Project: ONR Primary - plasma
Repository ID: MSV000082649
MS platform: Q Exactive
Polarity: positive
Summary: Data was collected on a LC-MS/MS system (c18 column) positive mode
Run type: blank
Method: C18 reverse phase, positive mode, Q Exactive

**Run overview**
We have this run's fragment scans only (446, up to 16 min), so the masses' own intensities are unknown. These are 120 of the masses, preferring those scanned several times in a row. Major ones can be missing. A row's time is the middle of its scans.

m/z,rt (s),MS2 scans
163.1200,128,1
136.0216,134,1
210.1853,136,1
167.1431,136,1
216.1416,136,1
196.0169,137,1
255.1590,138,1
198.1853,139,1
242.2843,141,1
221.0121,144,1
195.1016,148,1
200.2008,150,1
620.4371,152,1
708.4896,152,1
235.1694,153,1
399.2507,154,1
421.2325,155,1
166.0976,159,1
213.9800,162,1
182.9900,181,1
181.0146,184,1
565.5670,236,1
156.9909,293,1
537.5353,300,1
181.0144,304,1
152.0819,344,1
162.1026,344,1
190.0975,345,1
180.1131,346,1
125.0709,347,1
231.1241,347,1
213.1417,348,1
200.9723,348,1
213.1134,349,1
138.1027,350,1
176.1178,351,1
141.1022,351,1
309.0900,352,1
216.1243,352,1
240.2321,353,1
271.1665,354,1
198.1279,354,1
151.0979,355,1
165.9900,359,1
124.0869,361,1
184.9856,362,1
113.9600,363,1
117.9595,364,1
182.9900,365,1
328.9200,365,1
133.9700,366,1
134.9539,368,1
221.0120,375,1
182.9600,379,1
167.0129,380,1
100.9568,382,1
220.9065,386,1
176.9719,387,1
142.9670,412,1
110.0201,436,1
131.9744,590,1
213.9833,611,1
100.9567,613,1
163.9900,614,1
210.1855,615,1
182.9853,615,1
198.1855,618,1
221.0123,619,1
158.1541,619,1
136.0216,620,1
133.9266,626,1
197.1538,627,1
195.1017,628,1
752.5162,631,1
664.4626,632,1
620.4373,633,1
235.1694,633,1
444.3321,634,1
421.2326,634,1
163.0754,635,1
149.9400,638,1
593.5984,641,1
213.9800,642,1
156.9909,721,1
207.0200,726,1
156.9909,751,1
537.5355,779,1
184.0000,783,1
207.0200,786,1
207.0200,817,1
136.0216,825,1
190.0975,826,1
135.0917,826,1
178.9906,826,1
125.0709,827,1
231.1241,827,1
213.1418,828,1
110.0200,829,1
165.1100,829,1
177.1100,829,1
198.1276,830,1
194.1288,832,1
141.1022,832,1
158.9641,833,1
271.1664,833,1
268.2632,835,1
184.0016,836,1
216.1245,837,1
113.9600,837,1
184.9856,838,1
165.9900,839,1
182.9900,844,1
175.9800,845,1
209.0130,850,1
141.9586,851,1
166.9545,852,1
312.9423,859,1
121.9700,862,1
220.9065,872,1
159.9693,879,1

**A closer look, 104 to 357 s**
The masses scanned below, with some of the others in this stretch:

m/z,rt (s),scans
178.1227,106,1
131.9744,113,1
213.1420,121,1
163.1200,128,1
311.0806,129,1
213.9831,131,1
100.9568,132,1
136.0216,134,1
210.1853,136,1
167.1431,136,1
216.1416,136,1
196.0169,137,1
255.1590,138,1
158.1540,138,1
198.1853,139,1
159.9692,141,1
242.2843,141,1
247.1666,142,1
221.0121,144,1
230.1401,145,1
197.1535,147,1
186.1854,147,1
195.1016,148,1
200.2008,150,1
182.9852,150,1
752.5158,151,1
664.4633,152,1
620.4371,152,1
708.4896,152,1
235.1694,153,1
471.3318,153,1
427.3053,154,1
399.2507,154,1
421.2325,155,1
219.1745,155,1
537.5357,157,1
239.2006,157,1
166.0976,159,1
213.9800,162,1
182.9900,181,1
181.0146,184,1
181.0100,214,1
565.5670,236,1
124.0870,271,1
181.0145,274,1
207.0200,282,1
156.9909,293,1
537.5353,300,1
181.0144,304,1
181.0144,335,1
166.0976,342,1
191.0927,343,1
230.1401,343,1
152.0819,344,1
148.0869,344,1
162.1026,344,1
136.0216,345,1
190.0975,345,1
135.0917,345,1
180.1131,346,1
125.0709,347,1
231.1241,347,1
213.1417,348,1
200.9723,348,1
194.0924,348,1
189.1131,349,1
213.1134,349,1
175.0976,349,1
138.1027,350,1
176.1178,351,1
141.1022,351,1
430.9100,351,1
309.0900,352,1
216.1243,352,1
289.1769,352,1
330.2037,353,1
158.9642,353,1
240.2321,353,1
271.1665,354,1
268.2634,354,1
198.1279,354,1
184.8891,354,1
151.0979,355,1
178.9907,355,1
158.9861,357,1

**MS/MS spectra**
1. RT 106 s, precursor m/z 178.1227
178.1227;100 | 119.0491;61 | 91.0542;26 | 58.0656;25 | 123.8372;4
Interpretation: Assigned ions: 119.0491 C8H7O+, 91.0542 C7H7+, 58.0656 C3H8N+. Composition C11H16NO+; not identified further. Likely class: Benzene and substituted derivatives.
Chance of each structure for C11H16NO [M]+: (3-formylphenyl)methyl-trimethylazanium, C[N+](C)(C)Cc1cccc(C=O)c1, p=18% | (2-formylphenyl)methyl-trimethylazanium, C[N+](C)(C)Cc1ccccc1C=O, p=18% | trimethyl(phenacyl)azanium, C[N+](C)(C)CC(=O)c1ccccc1, p=16% | (4-formylphenyl)methyl-trimethylazanium, C[N+](C)(C)Cc1ccc(C=O)cc1, p=4% | something else, p=44%

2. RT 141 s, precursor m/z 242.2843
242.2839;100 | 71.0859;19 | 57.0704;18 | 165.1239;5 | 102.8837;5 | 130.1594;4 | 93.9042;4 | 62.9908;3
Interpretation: Fragment formulas: 130.1594 C8H20N+, 71.0859 C5H11+, 57.0704 C4H9+. Composition C16H36N+; not identified further. Likely class: Organonitrogen compounds.

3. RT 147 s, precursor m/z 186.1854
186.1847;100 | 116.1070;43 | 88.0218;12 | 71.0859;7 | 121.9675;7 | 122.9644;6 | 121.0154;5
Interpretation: Assigned ions: 116.1070 C6H14NO+, 71.0859 C5H11+. Ion C11H24NO+, likely [M+H]+ of C11H23NO; structure open.
Chance of each structure for C11H23NO [M+H]+: CCC(C)CNC(=O)C(C)C(C)C (in silico), p=10% | N-[(2S)-2-methylbutyl]hexanamide, CCCCCC(=O)NCC(C)CC, p=6% | 3-methyl-N-(2-methylbutyl)pentanamide, CCC(C)CNC(=O)CC(C)CC, p=6% | N-pentylhexanamide, CCCCCNC(=O)CCCCC, p=4% | something else, p=74%

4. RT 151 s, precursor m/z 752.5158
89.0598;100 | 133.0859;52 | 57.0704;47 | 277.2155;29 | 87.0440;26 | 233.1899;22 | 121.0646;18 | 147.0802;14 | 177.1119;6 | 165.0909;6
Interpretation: Assigned ions: 133.0859 C6H13O3+, 89.0598 C4H9O2+. [M+NH4]+ of C38H70O13; a weak lead is CC(C)(C)CC(C)(C)c1ccc(OCCOCCOCCOCCOCCOCCOCCOCCOCCOCCOCCOCCO)cc1 or something close to it. Likely class: Benzene and substituted derivatives.
Chance of each structure for C38H70O13 [M+NH4]+: CC(C)(C)CC(C)(C)c1ccc(OCCOCCOCCOCCOCCOCCOCCOCCOCCOCCOCCOCCO)cc1, p=44% | CCCCCCCCc1ccc(OCCOCCOCCOCCOCCOCCOCCOCCOCCOCCOCCOCCO)cc1, p=4% | something else, p=52%

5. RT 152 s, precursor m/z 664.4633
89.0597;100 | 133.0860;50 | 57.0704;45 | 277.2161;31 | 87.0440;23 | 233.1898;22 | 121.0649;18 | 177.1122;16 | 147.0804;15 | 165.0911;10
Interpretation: Assigned ions: 133.0860 C6H13O3+, 89.0597 C4H9O2+, 57.0704 C4H9+. [M+NH4]+ of C34H62O11; a weak lead is Oxtoxynol-10, CC(C)(C)CC(C)(C)c1ccc(OCCOCCOCCOCCOCCOCCOCCOCCOCCOCCO)cc1 or something close to it.
Chance of each structure for C34H62O11 [M+NH4]+: Oxtoxynol-10, CC(C)(C)CC(C)(C)c1ccc(OCCOCCOCCOCCOCCOCCOCCOCCOCCOCCO)cc1, p=29% | CCCCCCCCc1ccc(OCCOCCOCCOCCOCCOCCOCCOCCOCCOCCO)cc1, p=10% | something else, p=61%

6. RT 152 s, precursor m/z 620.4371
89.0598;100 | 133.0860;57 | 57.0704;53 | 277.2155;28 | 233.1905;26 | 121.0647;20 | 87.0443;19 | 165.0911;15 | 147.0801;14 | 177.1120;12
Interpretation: Peaks explained: 133.0860 C6H13O3+, 89.0598 C4H9O2+, 57.0704 C4H9+. [M+NH4]+ of C32H58O10; a weak lead is Igepal CA, CC(C)(C)CC(C)(C)c1ccc(OCCOCCOCCOCCOCCOCCOCCOCCOCCO)cc1 or something close to it.
Chance of each structure for C32H58O10 [M+NH4]+: Igepal CA, CC(C)(C)CC(C)(C)c1ccc(OCCOCCOCCOCCOCCOCCOCCOCCOCCO)cc1, p=29% | CCCCCCCCc1ccc(OCCOCCOCCOCCOCCOCCOCCOCCOCCO)cc1, p=10% | something else, p=61%

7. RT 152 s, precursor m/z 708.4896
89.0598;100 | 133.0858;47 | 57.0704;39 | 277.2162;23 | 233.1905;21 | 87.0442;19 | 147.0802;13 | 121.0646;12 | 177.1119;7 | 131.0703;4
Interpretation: Assigned ions: 277.2162 C18H29O2+, 233.1905 C16H25O+, 133.0858 C6H13O3+, 89.0598 C4H9O2+, 87.0442 C4H7O2+, 57.0704 C4H9+. [M+NH4]+ of C36H66O12; a weak lead is Octoxynol-11, CC(C)(C)CC(C)(C)c1ccc(OCCOCCOCCOCCOCCOCCOCCOCCOCCOCCOCCO)cc1 or something close to it. Likely class: Benzene and substituted derivatives.
Chance of each structure for C36H66O12 [M+NH4]+: Octoxynol-11, CC(C)(C)CC(C)(C)c1ccc(OCCOCCOCCOCCOCCOCCOCCOCCOCCOCCOCCO)cc1, p=44% | CCCCCCCCc1ccc(OCCOCCOCCOCCOCCOCCOCCOCCOCCOCCOCCO)cc1, p=3% | something else, p=53%

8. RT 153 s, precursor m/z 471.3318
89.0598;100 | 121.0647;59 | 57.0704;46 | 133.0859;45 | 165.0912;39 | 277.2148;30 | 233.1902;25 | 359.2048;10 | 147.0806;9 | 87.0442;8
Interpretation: Assigned ions: 121.0647 C8H9O+, 57.0704 C4H9+. [M+H]+ of C26H46O7, probably CC(C)(C)CC(C)(C)c1ccc(OCCOCCOCCOCCOCCOCCO)cc1. Likely class: Benzene and substituted derivatives.
Chance of each structure for C26H46O7 [M+H]+: CC(C)(C)CC(C)(C)c1ccc(OCCOCCOCCOCCOCCOCCO)cc1, p=77% | something else, p=23%

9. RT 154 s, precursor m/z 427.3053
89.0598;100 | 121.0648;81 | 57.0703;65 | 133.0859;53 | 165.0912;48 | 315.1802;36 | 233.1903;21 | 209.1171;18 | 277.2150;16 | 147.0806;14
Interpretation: Fragment formulas: 121.0648 C8H9O+, 57.0703 C4H9+. [M+H]+ of C24H42O6; a weak lead is CC(C)(C)CC(C)(C)c1ccc(OCCOCCOCCOCCOCCO)cc1 or something close to it. Likely class: Benzene and substituted derivatives.
Chance of each structure for C24H42O6 [M+H]+: CC(C)(C)CC(C)(C)c1ccc(OCCOCCOCCOCCOCCO)cc1, p=40% | something else, p=60%

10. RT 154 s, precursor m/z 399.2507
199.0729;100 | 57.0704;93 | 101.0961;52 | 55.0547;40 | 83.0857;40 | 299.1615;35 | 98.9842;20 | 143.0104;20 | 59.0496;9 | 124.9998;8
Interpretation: Assigned ions: 199.0729 C6H16O5P+, 101.0961 C6H13O+, 57.0704 C4H9+, 55.0547 C4H7+. Tri(butoxyethyl)phosphate, CCCCOCCOP(=O)(OCCOCCCC)OCCOCCCC or a close isomer (C18H39O7P, [M+H]+). Likely class: Organic phosphoric acids and derivatives.
Chance of each structure for C18H39O7P [M+H]+: Tri(butoxyethyl)phosphate, CCCCOCCOP(=O)(OCCOCCCC)OCCOCCCC, p=48% | something else, p=52%

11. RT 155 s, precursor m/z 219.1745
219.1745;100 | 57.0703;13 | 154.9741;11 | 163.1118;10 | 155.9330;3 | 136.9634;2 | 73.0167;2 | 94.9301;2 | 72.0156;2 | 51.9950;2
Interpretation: Losses from the precursor: C4H8 to 163.1118. Ion C15H23O+, likely [M+H]+ of C15H22O; structure open.
Chance of each structure for C15H22O [M+H]+: 3,5-Di-tert-butylbenzaldehyde, CC(C)(C)c1cc(C=O)cc(C(C)(C)C)c1, p=22% | C=C1C=C(C(C)(C)C)C(=O)C(C(C)(C)C)=C1, p=10% | something else, p=68%

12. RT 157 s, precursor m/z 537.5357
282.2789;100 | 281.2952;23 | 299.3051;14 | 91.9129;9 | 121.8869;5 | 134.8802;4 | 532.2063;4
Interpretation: Peaks explained: 282.2789 C18H36NO+, 281.2952 C18H37N2+. Ion C34H69N2O2+, likely [M+H]+ of C34H68N2O2; structure open. Likely class: Fatty Acyls.
Chance of each structure for C34H68N2O2 [M+H]+: N-[2-(hexadecanoylamino)ethyl]hexadecanamide, CCCCCCCCCCCCCCCC(=O)NCCNC(=O)CCCCCCCCCCCCCCC, p=55% | 2-hexyl-N-[2-(2-hexyldecanoylamino)ethyl]decanamide, CCCCCCCCC(CCCCCC)C(=O)NCCNC(=O)C(CCCCCC)CCCCCCCC, p=4% | something else, p=41%

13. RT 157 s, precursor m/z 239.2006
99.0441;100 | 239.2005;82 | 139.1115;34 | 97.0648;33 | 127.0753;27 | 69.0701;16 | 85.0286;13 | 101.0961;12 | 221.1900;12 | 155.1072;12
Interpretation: Fragment formulas: 139.1115 C9H15O+, 99.0441 C5H7O2+, 97.0648 C6H9O+. Composition C15H27O2+; not identified further.

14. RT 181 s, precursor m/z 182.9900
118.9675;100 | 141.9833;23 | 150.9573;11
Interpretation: Likely inorganic or metal-containing ion.

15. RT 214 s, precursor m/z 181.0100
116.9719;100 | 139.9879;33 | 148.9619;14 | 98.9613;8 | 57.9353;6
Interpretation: Likely inorganic or metal-containing ion.

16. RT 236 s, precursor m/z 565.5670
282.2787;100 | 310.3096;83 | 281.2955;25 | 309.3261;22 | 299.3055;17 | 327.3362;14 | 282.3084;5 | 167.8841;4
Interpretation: Assigned ions: 327.3362 C20H43N2O+, 310.3096 C20H40NO+, 309.3261 C20H41N2+, 299.3055 C18H39N2O+, 282.2787 C18H36NO+, 281.2955 C18H37N2+. [M+H]+ of C36H72N2O2; probably N-[2-(hexadecanoylamino)ethyl]octadecanamide, CCCCCCCCCCCCCCCCCC(=O)NCCNC(=O)CCCCCCCCCCCCCCC or a near isomer.

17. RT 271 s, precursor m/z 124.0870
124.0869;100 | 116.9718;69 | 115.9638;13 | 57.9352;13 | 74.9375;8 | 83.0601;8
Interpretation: Likely inorganic or metal-containing ion.

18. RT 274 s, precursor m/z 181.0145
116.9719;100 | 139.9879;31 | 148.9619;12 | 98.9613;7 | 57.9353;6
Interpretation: Likely inorganic or metal-containing ion.

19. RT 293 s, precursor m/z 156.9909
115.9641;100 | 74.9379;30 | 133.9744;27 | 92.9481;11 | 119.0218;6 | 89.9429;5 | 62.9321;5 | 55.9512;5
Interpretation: Likely inorganic or metal-containing ion.

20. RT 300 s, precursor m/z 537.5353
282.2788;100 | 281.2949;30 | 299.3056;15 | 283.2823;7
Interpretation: Assigned product ions: 282.2788 C18H36NO+, 281.2949 C18H37N2+. [M+H]+ of C34H68N2O2; a weak lead is N-[2-(hexadecanoylamino)ethyl]hexadecanamide, CCCCCCCCCCCCCCCC(=O)NCCNC(=O)CCCCCCCCCCCCCCC or something close to it.
Chance of each structure for C34H68N2O2 [M+H]+: N-[2-(hexadecanoylamino)ethyl]hexadecanamide, CCCCCCCCCCCCCCCC(=O)NCCNC(=O)CCCCCCCCCCCCCCC, p=40% | something else, p=60%

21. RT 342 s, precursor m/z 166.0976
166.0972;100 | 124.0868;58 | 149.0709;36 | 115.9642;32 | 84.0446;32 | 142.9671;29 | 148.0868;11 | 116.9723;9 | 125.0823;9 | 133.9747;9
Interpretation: Assigned product ions: 149.0709 C8H9N2O+, 148.0868 C8H10N3+, 124.0868 C6H10N3+, 84.0446 C4H6NO+. Composition C8H12N3O+; not identified further.

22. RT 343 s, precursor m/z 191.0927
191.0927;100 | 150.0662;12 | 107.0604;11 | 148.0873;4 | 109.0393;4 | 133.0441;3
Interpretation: Assigned product ions: 150.0662 C7H8N3O+, 148.0873 C8H10N3+, 109.0393 C5H5N2O+, 107.0604 C6H7N2+. Composition C9H11N4O+; not identified further.

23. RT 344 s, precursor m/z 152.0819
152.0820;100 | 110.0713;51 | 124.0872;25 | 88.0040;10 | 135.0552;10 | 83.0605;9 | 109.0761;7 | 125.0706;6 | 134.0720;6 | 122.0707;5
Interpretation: Peaks explained: 135.0552 C7H7N2O+, 124.0872 C6H10N3+, 110.0713 C5H8N3+, 83.0605 C4H7N2+. Composition C7H10N3O+; not identified further.

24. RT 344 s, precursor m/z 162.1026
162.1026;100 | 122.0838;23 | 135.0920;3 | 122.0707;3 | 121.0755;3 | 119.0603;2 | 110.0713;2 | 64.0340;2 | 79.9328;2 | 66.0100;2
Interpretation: Ion C9H12N3+, likely [M+H]+ of C9H11N3; structure open.

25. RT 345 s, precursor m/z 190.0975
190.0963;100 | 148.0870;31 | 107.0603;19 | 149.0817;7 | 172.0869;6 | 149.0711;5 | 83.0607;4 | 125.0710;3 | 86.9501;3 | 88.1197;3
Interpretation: Fragments: 172.0869 C10H10N3+, 149.0711 C8H9N2O+, 148.0870 C8H10N3+, 125.0710 C6H9N2O+, 107.0603 C6H7N2+, 83.0607 C4H7N2+. Composition C10H12N3O+; not identified further.

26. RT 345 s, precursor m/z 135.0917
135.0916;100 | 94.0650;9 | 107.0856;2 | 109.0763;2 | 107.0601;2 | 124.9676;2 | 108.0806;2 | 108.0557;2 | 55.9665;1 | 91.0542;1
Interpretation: Fragments: 109.0763 C6H9N2+, 94.0650 C6H8N+. Composition C8H11N2+; not identified further.

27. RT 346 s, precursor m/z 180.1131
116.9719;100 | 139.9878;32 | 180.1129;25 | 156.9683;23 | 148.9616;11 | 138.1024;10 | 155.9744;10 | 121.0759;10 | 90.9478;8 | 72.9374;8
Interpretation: Losses from the precursor: C2H2O to 138.1024. Composition C9H14N3O+; not identified further. This scan alone may not settle the call. Some main peaks are unassigned, so the spectrum may be mixed.

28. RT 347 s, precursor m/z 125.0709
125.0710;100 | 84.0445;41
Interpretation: Composition C6H9N2O+; not identified further.

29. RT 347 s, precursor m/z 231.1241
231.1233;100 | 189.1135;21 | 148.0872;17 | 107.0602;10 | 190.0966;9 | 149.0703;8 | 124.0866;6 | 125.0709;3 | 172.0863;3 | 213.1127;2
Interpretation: Assigned product ions: 190.0966 C10H12N3O+, 189.1135 C10H13N4+, 148.0872 C8H10N3+, 107.0602 C6H7N2+. Composition C12H15N4O+; not identified further.

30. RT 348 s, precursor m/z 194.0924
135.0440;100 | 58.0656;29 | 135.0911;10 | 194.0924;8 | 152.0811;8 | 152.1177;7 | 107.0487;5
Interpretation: Assigned product ions: 152.0811 C7H10N3O+, 135.0911 C8H11N2+, 135.0440 C8H7O2+, 107.0487 C7H7O+, 58.0656 C3H8N+. Composition C9H12N3O2+; not identified further.

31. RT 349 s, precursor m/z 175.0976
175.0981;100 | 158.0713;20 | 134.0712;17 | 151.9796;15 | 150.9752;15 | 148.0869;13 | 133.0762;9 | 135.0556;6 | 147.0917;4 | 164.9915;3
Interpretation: Fragments: 158.0713 C9H8N3+, 148.0869 C8H10N3+, 134.0712 C7H8N3+, 133.0762 C8H9N2+. Composition C9H11N4+; not identified further.

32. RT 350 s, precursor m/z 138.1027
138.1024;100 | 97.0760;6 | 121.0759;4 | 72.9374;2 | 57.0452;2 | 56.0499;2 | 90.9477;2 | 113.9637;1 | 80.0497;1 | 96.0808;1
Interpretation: Fragments: 121.0759 C7H9N2+, 97.0760 C5H9N2+, 57.0452 C2H5N2+. Composition C7H12N3+; not identified further.

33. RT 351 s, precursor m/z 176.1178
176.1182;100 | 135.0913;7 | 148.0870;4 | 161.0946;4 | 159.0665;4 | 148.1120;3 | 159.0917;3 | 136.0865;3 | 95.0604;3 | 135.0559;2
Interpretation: Fragments: 159.0917 C10H11N2+, 148.0870 C8H10N3+, 136.0865 C7H10N3+, 135.0913 C8H11N2+, 95.0604 C5H7N2+. Composition C10H14N3+; not identified further.

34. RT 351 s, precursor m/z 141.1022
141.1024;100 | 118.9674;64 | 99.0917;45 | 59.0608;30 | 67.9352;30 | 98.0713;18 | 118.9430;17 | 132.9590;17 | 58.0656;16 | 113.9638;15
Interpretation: Losses from the precursor: C2H2O to 99.0917. Fragment formulas: 99.0917 C5H11N2+, 59.0608 C2H7N2+, 58.0656 C3H8N+. Best ion formula, uncertain: C7H13N2O+.

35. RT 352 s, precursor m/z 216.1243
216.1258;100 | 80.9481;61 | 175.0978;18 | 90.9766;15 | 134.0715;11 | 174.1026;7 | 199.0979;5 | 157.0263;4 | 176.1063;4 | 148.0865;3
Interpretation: Composition C11H14N5+; not identified further. This ion alone may not settle the call.

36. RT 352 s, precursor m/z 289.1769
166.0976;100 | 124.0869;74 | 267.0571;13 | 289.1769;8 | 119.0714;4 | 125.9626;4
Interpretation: Ion C14H21N6O+, likely [M+H]+ of C14H20N6O; structure open. This scan alone may not settle the call.

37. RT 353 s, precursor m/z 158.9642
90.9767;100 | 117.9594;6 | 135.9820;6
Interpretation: Likely salt cluster ion.

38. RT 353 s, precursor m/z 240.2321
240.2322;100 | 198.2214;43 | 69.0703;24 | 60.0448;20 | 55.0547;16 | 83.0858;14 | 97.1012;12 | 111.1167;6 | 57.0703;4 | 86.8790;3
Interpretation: Fragment formulas: 198.2214 C13H28N+, 69.0703 C5H9+, 60.0448 C2H6NO+. Composition C15H30NO+; not identified further.

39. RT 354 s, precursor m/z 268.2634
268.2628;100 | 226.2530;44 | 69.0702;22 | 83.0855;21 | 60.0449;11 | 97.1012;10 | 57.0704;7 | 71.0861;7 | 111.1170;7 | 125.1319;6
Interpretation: Composition C17H34NO+; not identified further.

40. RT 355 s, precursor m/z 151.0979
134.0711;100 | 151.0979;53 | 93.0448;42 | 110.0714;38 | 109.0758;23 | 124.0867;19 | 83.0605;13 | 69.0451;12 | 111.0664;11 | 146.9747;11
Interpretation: Fragments: 134.0711 C7H8N3+, 124.0867 C6H10N3+, 110.0714 C5H8N3+, 109.0758 C6H9N2+, 93.0448 C5H5N2+, 83.0605 C4H7N2+. Composition C7H11N4+; not identified further.

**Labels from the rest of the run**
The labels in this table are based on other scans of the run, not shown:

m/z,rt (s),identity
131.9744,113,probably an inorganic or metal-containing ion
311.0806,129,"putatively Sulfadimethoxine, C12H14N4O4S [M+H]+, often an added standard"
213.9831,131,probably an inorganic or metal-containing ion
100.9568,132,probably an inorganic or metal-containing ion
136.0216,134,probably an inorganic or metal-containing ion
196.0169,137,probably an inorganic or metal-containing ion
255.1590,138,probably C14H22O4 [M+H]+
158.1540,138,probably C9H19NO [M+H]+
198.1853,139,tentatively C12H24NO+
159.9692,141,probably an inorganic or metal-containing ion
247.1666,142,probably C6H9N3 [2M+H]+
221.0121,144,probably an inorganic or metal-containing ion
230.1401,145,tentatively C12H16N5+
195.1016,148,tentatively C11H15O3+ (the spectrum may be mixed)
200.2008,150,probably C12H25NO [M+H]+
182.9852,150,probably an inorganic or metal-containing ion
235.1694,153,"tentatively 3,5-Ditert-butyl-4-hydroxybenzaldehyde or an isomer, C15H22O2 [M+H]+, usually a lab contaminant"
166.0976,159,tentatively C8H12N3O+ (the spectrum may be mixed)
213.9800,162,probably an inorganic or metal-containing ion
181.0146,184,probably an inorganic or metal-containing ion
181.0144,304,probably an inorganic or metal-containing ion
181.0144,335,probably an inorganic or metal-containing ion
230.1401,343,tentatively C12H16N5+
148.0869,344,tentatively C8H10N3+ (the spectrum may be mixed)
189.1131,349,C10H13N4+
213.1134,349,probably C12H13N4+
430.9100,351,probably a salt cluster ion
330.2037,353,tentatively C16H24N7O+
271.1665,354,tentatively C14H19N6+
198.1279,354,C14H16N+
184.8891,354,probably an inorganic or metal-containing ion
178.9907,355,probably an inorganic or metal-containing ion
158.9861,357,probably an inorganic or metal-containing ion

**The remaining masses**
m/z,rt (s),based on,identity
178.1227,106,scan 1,C11H16NO+
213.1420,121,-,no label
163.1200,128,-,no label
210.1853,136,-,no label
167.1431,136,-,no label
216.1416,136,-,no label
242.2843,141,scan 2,C16H36N+
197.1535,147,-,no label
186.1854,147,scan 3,probably C11H23NO [M+H]+
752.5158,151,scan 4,"tentatively CC(C)(C)CC(C)(C)c1ccc(OCCOCCOCCOCCOCCOCCOCCOCCOCCOCCOCCOCCO)cc1 or an isomer, C38H70O13 [M+NH4]+, usually a lab contaminant"
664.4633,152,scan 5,"tentatively Oxtoxynol-10 or an isomer, C34H62O11 [M+NH4]+, usually a lab contaminant"
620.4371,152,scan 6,"tentatively Igepal CA or an isomer, C32H58O10 [M+NH4]+, usually a lab contaminant"
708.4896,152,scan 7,"tentatively Octoxynol-11 or an isomer, C36H66O12 [M+NH4]+, usually a lab contaminant"
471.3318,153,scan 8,"likely CC(C)(C)CC(C)(C)c1ccc(OCCOCCOCCOCCOCCOCCO)cc1, C26H46O7 [M+H]+, usually a lab contaminant"
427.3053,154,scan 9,"tentatively CC(C)(C)CC(C)(C)c1ccc(OCCOCCOCCOCCOCCO)cc1 or an isomer, C24H42O6 [M+H]+, usually a lab contaminant"
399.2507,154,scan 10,"Tri(butoxyethyl)phosphate or an isomer, C18H39O7P [M+H]+, usually a lab contaminant"
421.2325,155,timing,"probably [M+Na]+ of the molecule that gives 399.2507 (Tri(butoxyethyl)phosphate or an isomer), usually a lab contaminant"
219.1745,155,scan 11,probably C15H22O [M+H]+
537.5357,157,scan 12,probably C34H68N2O2 [M+H]+
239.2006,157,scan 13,C15H27O2+
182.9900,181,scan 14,probably an inorganic or metal-containing ion
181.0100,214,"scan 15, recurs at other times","probably an inorganic or metal-containing ion (perhaps background, or a peak's tail)"
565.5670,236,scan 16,"likely N-[2-(hexadecanoylamino)ethyl]octadecanamide or an isomer, C36H72N2O2 [M+H]+, usually a lab contaminant"
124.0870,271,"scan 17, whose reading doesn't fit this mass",no label
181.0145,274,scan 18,probably an inorganic or metal-containing ion
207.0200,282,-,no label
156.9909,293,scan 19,probably an inorganic or metal-containing ion
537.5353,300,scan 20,"tentatively N-[2-(hexadecanoylamino)ethyl]hexadecanamide or an isomer, C34H68N2O2 [M+H]+, usually a lab contaminant"
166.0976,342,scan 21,C8H12N3O+
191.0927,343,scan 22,C9H11N4O+
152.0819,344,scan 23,C7H10N3O+
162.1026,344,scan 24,probably C9H11N3 [M+H]+
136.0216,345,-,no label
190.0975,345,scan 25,C10H12N3O+
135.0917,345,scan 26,C8H11N2+
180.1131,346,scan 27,probably C9H14N3O+ (the spectrum may be mixed)
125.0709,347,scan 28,C6H9N2O+
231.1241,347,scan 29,C12H15N4O+
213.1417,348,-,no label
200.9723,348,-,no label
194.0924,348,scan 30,C9H12N3O2+
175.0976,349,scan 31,C9H11N4+
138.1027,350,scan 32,C7H12N3+
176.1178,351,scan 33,C10H14N3+
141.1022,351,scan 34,tentatively C7H13N2O+
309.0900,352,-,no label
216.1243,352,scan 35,probably C11H14N5+
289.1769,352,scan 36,probably C14H20N6O [M+H]+
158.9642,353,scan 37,probably a salt cluster ion
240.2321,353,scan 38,C15H30NO+
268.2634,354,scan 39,C17H34NO+
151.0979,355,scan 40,C7H11N4+

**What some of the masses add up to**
- At 154 s, 2 masses probably come from one molecule, Tri(butoxyethyl)phosphate or an isomer (C18H39O7P), usually a lab contaminant: 399.2507 [M+H]+ and 421.2325 [M+Na]+.